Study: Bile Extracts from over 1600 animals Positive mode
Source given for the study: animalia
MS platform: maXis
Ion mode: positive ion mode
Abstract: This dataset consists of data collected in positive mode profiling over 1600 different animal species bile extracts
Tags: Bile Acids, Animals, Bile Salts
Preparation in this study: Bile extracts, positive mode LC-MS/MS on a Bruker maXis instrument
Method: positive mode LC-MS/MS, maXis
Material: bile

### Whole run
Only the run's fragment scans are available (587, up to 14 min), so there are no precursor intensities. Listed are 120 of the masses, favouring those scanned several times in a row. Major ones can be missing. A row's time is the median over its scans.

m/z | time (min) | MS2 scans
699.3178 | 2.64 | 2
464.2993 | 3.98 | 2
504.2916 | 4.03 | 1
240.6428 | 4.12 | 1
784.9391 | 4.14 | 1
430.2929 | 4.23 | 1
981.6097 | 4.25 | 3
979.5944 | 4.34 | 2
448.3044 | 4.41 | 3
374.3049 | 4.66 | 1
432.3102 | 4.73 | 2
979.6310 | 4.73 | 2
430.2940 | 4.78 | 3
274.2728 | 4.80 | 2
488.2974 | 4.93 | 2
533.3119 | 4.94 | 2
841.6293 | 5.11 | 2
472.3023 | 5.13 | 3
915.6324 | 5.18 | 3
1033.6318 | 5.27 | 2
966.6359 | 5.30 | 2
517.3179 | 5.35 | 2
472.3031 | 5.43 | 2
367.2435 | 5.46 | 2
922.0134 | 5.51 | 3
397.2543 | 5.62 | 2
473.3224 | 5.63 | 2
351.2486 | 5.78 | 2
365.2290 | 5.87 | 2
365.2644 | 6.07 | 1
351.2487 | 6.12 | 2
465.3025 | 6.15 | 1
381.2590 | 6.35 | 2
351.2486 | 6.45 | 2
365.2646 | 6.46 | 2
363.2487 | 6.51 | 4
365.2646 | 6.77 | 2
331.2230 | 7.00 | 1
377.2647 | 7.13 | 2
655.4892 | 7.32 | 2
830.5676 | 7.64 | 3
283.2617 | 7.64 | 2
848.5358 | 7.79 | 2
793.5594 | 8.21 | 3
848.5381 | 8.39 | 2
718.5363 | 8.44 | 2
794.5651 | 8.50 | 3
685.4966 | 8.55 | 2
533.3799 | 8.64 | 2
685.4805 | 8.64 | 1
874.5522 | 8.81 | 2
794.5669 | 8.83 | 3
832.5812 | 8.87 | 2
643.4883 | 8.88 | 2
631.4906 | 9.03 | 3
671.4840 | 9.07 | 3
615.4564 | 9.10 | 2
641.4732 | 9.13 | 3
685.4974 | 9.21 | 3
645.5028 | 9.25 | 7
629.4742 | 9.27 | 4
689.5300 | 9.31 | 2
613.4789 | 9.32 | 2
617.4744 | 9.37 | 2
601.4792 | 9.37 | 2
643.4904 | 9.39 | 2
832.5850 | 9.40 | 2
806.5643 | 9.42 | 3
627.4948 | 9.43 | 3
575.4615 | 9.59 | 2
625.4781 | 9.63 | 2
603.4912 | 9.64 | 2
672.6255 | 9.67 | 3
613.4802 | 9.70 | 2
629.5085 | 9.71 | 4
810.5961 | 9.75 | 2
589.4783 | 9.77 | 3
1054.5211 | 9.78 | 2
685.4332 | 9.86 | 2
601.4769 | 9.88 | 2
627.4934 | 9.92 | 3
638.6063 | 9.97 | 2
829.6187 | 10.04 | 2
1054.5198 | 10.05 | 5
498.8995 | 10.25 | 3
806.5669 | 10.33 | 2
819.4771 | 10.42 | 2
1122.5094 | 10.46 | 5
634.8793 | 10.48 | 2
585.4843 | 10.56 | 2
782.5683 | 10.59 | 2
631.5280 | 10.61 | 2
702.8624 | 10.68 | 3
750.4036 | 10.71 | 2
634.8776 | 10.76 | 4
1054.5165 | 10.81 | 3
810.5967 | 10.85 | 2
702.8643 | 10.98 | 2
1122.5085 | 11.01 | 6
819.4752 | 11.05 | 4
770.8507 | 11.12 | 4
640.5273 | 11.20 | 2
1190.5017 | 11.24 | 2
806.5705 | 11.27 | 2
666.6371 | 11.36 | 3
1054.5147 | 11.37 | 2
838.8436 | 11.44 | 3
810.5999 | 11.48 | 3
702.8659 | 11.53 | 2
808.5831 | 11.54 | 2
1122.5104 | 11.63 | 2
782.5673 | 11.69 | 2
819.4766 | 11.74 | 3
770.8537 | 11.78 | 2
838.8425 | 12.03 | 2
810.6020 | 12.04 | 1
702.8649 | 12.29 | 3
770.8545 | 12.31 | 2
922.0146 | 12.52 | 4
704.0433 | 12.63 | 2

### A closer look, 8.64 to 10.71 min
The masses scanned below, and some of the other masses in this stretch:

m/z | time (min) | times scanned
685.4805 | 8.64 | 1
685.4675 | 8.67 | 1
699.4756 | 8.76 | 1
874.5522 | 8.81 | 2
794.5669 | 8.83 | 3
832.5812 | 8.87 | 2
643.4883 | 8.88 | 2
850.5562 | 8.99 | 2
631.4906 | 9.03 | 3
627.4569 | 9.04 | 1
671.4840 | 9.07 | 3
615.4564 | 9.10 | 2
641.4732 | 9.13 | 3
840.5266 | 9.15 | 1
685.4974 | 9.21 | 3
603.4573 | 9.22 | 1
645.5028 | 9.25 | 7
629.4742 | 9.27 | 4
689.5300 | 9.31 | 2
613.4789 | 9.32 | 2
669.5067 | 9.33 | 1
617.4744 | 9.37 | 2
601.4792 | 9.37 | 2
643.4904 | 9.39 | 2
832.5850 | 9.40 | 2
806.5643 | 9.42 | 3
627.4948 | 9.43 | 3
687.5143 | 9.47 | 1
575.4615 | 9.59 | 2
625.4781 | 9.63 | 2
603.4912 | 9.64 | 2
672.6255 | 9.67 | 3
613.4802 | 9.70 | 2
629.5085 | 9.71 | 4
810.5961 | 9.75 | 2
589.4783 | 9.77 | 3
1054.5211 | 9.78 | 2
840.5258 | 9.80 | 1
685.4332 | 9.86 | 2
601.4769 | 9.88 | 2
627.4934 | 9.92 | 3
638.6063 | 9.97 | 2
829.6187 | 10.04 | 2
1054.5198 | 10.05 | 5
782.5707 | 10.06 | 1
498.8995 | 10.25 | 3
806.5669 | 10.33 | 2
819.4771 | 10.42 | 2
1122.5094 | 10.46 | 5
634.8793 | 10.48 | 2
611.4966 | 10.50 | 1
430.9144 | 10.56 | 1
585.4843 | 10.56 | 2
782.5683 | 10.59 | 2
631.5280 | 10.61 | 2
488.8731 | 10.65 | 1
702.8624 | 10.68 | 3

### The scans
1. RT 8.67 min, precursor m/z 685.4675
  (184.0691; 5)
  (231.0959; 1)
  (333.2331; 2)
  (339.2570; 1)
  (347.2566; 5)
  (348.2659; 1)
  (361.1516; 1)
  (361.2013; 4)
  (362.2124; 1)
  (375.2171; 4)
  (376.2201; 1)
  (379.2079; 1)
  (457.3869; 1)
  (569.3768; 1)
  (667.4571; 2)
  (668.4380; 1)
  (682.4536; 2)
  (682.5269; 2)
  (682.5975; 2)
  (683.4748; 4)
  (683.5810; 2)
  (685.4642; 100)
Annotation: Tentative composition C39H66NaO8+. This scan alone may not settle the call.
Annotated peaks:
- m/z 361.2013 C21H29O5+
- m/z 375.2171 C22H31O5+
- m/z 457.3869 C27H53O5+
- m/z 569.3768 C33H54NaO6+
- m/z 667.4571 C39H64NaO7+ (H2O lost)
- m/z 685.4642 C39H66NaO8+ (precursor)

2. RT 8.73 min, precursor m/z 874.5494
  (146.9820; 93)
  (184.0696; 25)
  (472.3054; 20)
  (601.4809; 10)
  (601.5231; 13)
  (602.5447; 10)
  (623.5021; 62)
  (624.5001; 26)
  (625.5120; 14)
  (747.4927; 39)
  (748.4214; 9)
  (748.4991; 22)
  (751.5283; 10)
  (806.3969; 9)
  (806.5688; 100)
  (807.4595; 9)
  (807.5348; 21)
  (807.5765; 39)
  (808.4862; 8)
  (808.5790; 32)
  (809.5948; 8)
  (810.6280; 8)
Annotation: Tentative composition C47H82NNaO10P+. Another ion of the same compound would help confirm this.
Annotated peaks:
- m/z 146.9820 C2H5NaO4P+
- m/z 748.4214 C38H64NNaO10P+

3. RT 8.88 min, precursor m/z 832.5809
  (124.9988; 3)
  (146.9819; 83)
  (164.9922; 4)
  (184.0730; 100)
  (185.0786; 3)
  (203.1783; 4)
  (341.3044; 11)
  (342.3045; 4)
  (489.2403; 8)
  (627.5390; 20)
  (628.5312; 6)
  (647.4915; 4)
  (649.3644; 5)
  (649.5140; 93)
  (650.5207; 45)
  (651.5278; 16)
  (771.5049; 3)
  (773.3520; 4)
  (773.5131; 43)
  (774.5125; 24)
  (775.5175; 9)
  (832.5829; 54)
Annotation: Tentative composition C46H84NNaO8P+. Likely class: Glycerophospholipids.
Annotated peaks:
- m/z 146.9819 C2H5NaO4P+
- m/z 341.3044 C21H41O3+
- m/z 489.2403 C25H39NaO6P+
- m/z 627.5390 C41H71O4+
- m/z 650.5207 C37H74NNaO4P+
- m/z 773.5131 C43H75NaO8P+ (C3H9N lost)
- m/z 832.5829 C46H84NNaO8P+ (precursor)

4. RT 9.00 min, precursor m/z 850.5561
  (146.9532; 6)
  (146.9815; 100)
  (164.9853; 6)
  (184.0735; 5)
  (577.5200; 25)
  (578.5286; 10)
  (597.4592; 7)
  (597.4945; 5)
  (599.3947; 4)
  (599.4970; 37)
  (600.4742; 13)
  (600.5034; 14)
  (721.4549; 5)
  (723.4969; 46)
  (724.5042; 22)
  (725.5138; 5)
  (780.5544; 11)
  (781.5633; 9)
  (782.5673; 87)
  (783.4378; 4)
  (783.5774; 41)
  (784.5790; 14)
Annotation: Tentative composition C45H82NNaO10P+. Another ion of the same compound would help confirm this.
Annotated peaks:
- m/z 146.9815 C2H5NaO4P+
- m/z 597.4945 C34H71NaO4P+

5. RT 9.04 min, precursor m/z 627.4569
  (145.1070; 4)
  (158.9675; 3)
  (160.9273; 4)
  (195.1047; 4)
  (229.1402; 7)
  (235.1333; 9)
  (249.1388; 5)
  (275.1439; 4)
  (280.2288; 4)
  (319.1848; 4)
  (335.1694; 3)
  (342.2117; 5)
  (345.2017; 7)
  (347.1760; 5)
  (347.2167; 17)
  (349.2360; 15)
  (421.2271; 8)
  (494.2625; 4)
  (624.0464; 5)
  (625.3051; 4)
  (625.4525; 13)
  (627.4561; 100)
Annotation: Tentative composition C37H64NaO6+. Another ion of the same compound would help confirm this.

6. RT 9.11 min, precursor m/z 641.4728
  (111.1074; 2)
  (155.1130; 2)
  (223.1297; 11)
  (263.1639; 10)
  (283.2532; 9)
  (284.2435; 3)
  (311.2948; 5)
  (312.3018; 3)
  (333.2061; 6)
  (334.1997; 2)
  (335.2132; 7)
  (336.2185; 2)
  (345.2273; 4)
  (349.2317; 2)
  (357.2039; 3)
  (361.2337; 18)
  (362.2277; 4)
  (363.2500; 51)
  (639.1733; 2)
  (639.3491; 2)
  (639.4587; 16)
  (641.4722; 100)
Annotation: Tentative composition C38H66NaO6+. Another ion of the same compound would help confirm this.
Annotated peaks:
- m/z 223.1297 C11H20NaO3+
- m/z 263.1639 C16H23O3+
- m/z 311.2948 C20H39O2+
- m/z 357.2039 C20H30NaO4+
- m/z 361.2337 C20H34NaO4+
- m/z 641.4722 C38H66NaO6+ (precursor)

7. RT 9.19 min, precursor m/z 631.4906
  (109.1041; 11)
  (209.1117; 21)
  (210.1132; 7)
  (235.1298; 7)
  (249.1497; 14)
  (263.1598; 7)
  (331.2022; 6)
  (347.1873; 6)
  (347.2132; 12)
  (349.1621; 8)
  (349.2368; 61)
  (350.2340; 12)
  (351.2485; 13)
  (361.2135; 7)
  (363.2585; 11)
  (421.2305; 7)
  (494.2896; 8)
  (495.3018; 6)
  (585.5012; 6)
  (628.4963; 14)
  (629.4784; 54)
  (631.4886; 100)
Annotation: Composition C37H68NaO6+; not identified further. This scan alone may not settle the call.

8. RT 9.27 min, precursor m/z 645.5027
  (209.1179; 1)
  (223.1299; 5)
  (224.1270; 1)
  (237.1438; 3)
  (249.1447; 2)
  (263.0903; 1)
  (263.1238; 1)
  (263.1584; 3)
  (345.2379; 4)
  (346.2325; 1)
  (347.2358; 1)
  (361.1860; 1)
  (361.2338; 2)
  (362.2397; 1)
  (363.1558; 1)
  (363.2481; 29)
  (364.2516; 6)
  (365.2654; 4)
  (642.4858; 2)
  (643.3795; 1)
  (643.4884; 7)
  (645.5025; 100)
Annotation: Tentative composition C38H70NaO6+.
Annotated peaks:
- m/z 223.1299 C11H20NaO3+
- m/z 237.1438 C12H22NaO3+
- m/z 249.1447 C13H22NaO3+
- m/z 345.2379 C20H34NaO3+
- m/z 361.2338 C20H34NaO4+
- m/z 363.2481 C20H36NaO4+
- m/z 645.5025 C38H70NaO6+ (precursor)

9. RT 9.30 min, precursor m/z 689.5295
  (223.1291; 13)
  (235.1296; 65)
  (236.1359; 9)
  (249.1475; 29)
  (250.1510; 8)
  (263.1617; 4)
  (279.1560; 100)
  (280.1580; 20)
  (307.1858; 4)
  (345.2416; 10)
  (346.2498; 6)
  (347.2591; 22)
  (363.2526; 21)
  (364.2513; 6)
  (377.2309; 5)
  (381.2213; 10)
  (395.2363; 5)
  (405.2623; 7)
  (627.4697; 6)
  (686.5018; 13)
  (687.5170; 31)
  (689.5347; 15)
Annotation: Tentative composition C40H74NaO7+.
Annotated peaks:
- m/z 223.1291 C11H20NaO3+
- m/z 235.1296 C12H20NaO3+
- m/z 279.1560 C14H24NaO4+
- m/z 347.2591 C22H35O3+
- m/z 381.2213 C19H34NaO6+
- m/z 405.2623 C22H38NaO5+
- m/z 689.5347 C40H74NaO7+ (precursor)

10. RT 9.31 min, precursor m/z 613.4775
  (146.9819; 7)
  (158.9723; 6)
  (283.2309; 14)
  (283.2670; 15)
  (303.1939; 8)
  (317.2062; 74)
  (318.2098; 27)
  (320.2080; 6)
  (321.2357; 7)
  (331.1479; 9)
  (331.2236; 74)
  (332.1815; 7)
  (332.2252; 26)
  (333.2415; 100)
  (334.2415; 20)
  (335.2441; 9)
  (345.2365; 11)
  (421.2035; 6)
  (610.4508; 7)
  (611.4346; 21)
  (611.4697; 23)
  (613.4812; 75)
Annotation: Tentative composition C39H65O5+. This scan alone may not settle the call.

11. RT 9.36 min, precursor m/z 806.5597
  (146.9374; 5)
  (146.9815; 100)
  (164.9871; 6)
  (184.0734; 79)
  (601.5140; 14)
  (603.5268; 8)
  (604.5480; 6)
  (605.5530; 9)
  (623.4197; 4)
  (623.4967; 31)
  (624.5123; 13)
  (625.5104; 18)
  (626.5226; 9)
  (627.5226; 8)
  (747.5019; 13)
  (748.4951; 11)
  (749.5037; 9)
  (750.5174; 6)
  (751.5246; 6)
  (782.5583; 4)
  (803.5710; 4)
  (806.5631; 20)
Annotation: Composition C46H81NO8P+; not identified further. Likely class: Glycerophospholipids.
Annotated peaks:
- m/z 184.0734 C5H15NO4P+
- m/z 626.5226 C37H73NO4P+
- m/z 748.4951 C42H71NO8P+ (C4H10 lost)
- m/z 751.5246 C43H76O8P+ (C3H5N lost)
- m/z 806.5631 C46H81NO8P+ (precursor)

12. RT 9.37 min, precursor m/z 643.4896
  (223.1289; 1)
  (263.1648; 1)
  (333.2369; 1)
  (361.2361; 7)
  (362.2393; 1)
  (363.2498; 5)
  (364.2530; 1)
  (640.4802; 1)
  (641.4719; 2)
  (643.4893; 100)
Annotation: Candidate ion formulas, none certain: C38H68NaO6+ 0.09. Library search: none.

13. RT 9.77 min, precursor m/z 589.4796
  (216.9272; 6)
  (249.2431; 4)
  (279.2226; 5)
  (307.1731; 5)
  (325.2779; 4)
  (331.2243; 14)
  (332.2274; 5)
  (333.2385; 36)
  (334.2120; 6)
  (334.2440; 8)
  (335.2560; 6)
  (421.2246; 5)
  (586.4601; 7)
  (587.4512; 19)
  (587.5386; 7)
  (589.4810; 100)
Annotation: Tentative composition C37H65O5+.

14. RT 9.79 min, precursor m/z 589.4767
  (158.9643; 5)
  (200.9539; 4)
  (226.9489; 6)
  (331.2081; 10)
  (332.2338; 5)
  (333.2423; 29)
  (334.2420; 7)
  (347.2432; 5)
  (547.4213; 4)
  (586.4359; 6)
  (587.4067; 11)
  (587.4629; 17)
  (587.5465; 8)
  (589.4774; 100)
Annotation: Composition C35H66NaO5+; not identified further. This scan alone may not settle the call.

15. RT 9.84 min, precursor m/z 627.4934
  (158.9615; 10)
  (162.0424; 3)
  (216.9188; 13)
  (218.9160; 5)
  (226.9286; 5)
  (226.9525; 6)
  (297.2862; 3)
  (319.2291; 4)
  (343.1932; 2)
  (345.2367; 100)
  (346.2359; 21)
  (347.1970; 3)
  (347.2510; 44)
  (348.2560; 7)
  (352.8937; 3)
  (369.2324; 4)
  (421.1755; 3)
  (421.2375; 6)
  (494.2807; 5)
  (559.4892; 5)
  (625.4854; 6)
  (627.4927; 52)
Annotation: Tentative composition C38H68NaO5+.
Annotated peaks:
- m/z 345.2367 C20H34NaO3+

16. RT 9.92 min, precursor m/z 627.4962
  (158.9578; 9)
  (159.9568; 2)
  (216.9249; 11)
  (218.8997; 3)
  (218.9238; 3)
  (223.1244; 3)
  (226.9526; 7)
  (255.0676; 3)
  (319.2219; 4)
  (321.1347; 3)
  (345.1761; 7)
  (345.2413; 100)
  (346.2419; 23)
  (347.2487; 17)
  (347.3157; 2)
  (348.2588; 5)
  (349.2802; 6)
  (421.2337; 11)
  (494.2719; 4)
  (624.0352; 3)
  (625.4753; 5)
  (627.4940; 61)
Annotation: Tentative composition C38H68NaO5+.

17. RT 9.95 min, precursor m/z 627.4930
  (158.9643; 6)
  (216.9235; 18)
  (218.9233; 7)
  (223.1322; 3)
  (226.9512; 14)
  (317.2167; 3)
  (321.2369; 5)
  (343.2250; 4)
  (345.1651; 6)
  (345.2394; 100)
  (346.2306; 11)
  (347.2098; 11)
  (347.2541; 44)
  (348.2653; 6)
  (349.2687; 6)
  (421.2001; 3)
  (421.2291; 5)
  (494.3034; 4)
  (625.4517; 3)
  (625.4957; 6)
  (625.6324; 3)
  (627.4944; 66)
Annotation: Tentative composition C38H68NaO5+.
Annotated peaks:
- m/z 321.2369 C18H34NaO3+
- m/z 345.1651 C18H26NaO5+
- m/z 347.2541 C20H36NaO3+
- m/z 349.2687 C20H38NaO3+
- m/z 627.4944 C38H68NaO5+ (precursor)

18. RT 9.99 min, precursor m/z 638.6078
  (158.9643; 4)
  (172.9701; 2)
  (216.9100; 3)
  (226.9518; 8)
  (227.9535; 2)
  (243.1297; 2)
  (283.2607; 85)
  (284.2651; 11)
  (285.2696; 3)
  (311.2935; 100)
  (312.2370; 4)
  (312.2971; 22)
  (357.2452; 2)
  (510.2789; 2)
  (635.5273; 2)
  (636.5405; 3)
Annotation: Candidate ion formulas, none certain: C40H80NO4+ 0.49. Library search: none.

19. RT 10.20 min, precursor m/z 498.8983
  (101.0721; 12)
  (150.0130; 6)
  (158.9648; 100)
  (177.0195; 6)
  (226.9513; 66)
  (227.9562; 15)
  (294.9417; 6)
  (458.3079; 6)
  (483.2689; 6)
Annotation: Likely salt cluster ion.

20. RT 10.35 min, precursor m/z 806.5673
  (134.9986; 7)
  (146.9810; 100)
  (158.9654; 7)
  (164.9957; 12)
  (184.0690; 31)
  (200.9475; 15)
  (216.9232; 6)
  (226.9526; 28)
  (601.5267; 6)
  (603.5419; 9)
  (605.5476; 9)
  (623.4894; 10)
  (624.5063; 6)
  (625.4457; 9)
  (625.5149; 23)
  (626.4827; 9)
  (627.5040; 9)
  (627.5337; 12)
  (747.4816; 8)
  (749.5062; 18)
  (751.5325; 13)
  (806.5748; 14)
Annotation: Tentative composition C46H81NO8P+.

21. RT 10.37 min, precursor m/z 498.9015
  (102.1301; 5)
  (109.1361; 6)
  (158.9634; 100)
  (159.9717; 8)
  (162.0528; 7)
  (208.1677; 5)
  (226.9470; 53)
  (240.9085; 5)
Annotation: Likely salt cluster ion.

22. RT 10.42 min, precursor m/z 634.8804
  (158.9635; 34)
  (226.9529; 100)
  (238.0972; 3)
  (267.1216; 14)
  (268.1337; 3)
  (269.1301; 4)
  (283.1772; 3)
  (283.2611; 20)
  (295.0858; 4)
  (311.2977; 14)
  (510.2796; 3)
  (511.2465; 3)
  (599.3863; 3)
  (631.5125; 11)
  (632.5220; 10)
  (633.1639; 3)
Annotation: Likely salt cluster ion.

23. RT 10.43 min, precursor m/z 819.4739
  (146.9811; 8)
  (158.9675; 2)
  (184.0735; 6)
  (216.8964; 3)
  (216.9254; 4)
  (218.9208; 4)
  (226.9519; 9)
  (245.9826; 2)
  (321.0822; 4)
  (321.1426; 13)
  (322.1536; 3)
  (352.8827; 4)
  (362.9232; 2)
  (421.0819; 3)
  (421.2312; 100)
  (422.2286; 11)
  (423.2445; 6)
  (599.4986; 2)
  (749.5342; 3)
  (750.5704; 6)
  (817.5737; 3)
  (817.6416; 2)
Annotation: Tentative composition C36H78NaO14P2+.
Annotated peaks:
- m/z 226.9519 C4H5O7P2+

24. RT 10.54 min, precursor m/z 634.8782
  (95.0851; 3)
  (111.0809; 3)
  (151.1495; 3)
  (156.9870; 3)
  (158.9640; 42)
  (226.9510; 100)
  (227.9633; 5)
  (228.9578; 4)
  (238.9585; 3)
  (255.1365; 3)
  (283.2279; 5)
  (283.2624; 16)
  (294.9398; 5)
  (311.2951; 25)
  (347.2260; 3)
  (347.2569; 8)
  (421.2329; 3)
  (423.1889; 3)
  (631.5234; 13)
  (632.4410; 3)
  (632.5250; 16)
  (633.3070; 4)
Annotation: Likely salt cluster ion.

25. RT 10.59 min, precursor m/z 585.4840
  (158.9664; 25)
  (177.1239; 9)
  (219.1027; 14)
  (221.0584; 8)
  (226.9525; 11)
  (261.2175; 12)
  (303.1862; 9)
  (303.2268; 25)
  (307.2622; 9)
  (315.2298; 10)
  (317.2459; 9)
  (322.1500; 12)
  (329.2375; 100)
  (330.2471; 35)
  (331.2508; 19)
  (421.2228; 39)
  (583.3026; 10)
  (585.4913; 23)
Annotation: Tentative composition C38H65O4+. Another ion of the same compound would help confirm this. Much of the strong signal is not assigned to this ion.

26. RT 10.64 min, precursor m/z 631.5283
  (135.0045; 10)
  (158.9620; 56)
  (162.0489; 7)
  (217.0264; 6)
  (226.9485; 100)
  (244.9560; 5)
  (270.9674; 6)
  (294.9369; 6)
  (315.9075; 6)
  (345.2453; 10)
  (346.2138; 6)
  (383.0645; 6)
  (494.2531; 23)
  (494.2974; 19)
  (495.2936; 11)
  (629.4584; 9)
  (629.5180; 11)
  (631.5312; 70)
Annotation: Likely inorganic or metal-containing ion. This scan alone may not settle the call.

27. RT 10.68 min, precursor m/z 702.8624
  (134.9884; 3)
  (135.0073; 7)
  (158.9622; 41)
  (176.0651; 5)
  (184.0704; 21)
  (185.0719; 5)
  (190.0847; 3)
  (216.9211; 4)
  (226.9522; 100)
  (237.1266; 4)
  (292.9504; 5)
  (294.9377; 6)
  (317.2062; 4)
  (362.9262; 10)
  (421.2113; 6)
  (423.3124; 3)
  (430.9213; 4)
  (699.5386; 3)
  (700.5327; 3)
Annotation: Likely salt cluster ion.

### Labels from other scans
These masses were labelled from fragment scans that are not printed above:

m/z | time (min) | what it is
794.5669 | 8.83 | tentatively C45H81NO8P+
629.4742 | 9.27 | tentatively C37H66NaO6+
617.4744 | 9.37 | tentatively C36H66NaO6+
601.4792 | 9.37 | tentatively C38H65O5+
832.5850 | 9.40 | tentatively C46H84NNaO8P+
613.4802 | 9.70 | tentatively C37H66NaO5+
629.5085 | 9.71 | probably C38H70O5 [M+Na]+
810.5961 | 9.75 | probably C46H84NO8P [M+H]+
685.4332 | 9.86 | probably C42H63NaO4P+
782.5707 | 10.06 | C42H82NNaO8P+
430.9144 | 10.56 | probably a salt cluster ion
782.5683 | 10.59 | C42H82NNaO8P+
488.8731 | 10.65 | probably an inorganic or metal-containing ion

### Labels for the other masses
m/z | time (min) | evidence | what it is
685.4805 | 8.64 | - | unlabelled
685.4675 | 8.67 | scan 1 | tentatively C39H66NaO8+
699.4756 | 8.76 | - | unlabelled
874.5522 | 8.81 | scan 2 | tentatively C47H82NNaO10P+
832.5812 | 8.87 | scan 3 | tentatively C46H84NNaO8P+
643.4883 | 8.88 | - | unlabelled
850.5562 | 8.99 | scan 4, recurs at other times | tentatively C45H82NNaO10P+ (perhaps background, or a peak's tail)
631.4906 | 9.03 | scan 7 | probably C37H68NaO6+
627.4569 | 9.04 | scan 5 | tentatively C37H64NaO6+
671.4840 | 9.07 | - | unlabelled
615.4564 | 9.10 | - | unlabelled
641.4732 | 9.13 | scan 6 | tentatively C38H66NaO6+
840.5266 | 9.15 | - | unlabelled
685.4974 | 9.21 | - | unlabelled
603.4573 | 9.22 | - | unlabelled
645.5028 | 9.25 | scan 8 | tentatively C38H70NaO6+
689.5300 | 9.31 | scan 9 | tentatively C40H74NaO7+
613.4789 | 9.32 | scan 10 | tentatively C39H65O5+
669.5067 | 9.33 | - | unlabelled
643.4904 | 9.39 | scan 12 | unlabelled
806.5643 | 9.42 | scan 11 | C46H81NO8P+
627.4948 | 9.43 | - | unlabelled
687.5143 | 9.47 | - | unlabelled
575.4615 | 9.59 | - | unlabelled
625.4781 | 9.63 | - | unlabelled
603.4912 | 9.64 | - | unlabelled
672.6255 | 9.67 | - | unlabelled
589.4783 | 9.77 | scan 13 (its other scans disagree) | tentatively C37H65O5+
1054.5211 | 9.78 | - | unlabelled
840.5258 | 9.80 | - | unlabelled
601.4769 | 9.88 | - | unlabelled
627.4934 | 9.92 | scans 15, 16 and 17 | tentatively C38H68NaO5+
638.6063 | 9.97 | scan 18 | unlabelled
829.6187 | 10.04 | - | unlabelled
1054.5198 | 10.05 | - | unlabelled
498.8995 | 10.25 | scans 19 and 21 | probably a salt cluster ion
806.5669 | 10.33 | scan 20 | tentatively C46H81NO8P+
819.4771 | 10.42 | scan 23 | tentatively C36H78NaO14P2+
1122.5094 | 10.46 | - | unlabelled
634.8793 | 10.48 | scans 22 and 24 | probably a salt cluster ion
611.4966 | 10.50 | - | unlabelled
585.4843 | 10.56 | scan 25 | tentatively C38H65O4+ (the spectrum may be mixed)
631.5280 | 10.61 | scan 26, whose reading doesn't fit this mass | unlabelled
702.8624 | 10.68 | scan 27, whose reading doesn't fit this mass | unlabelled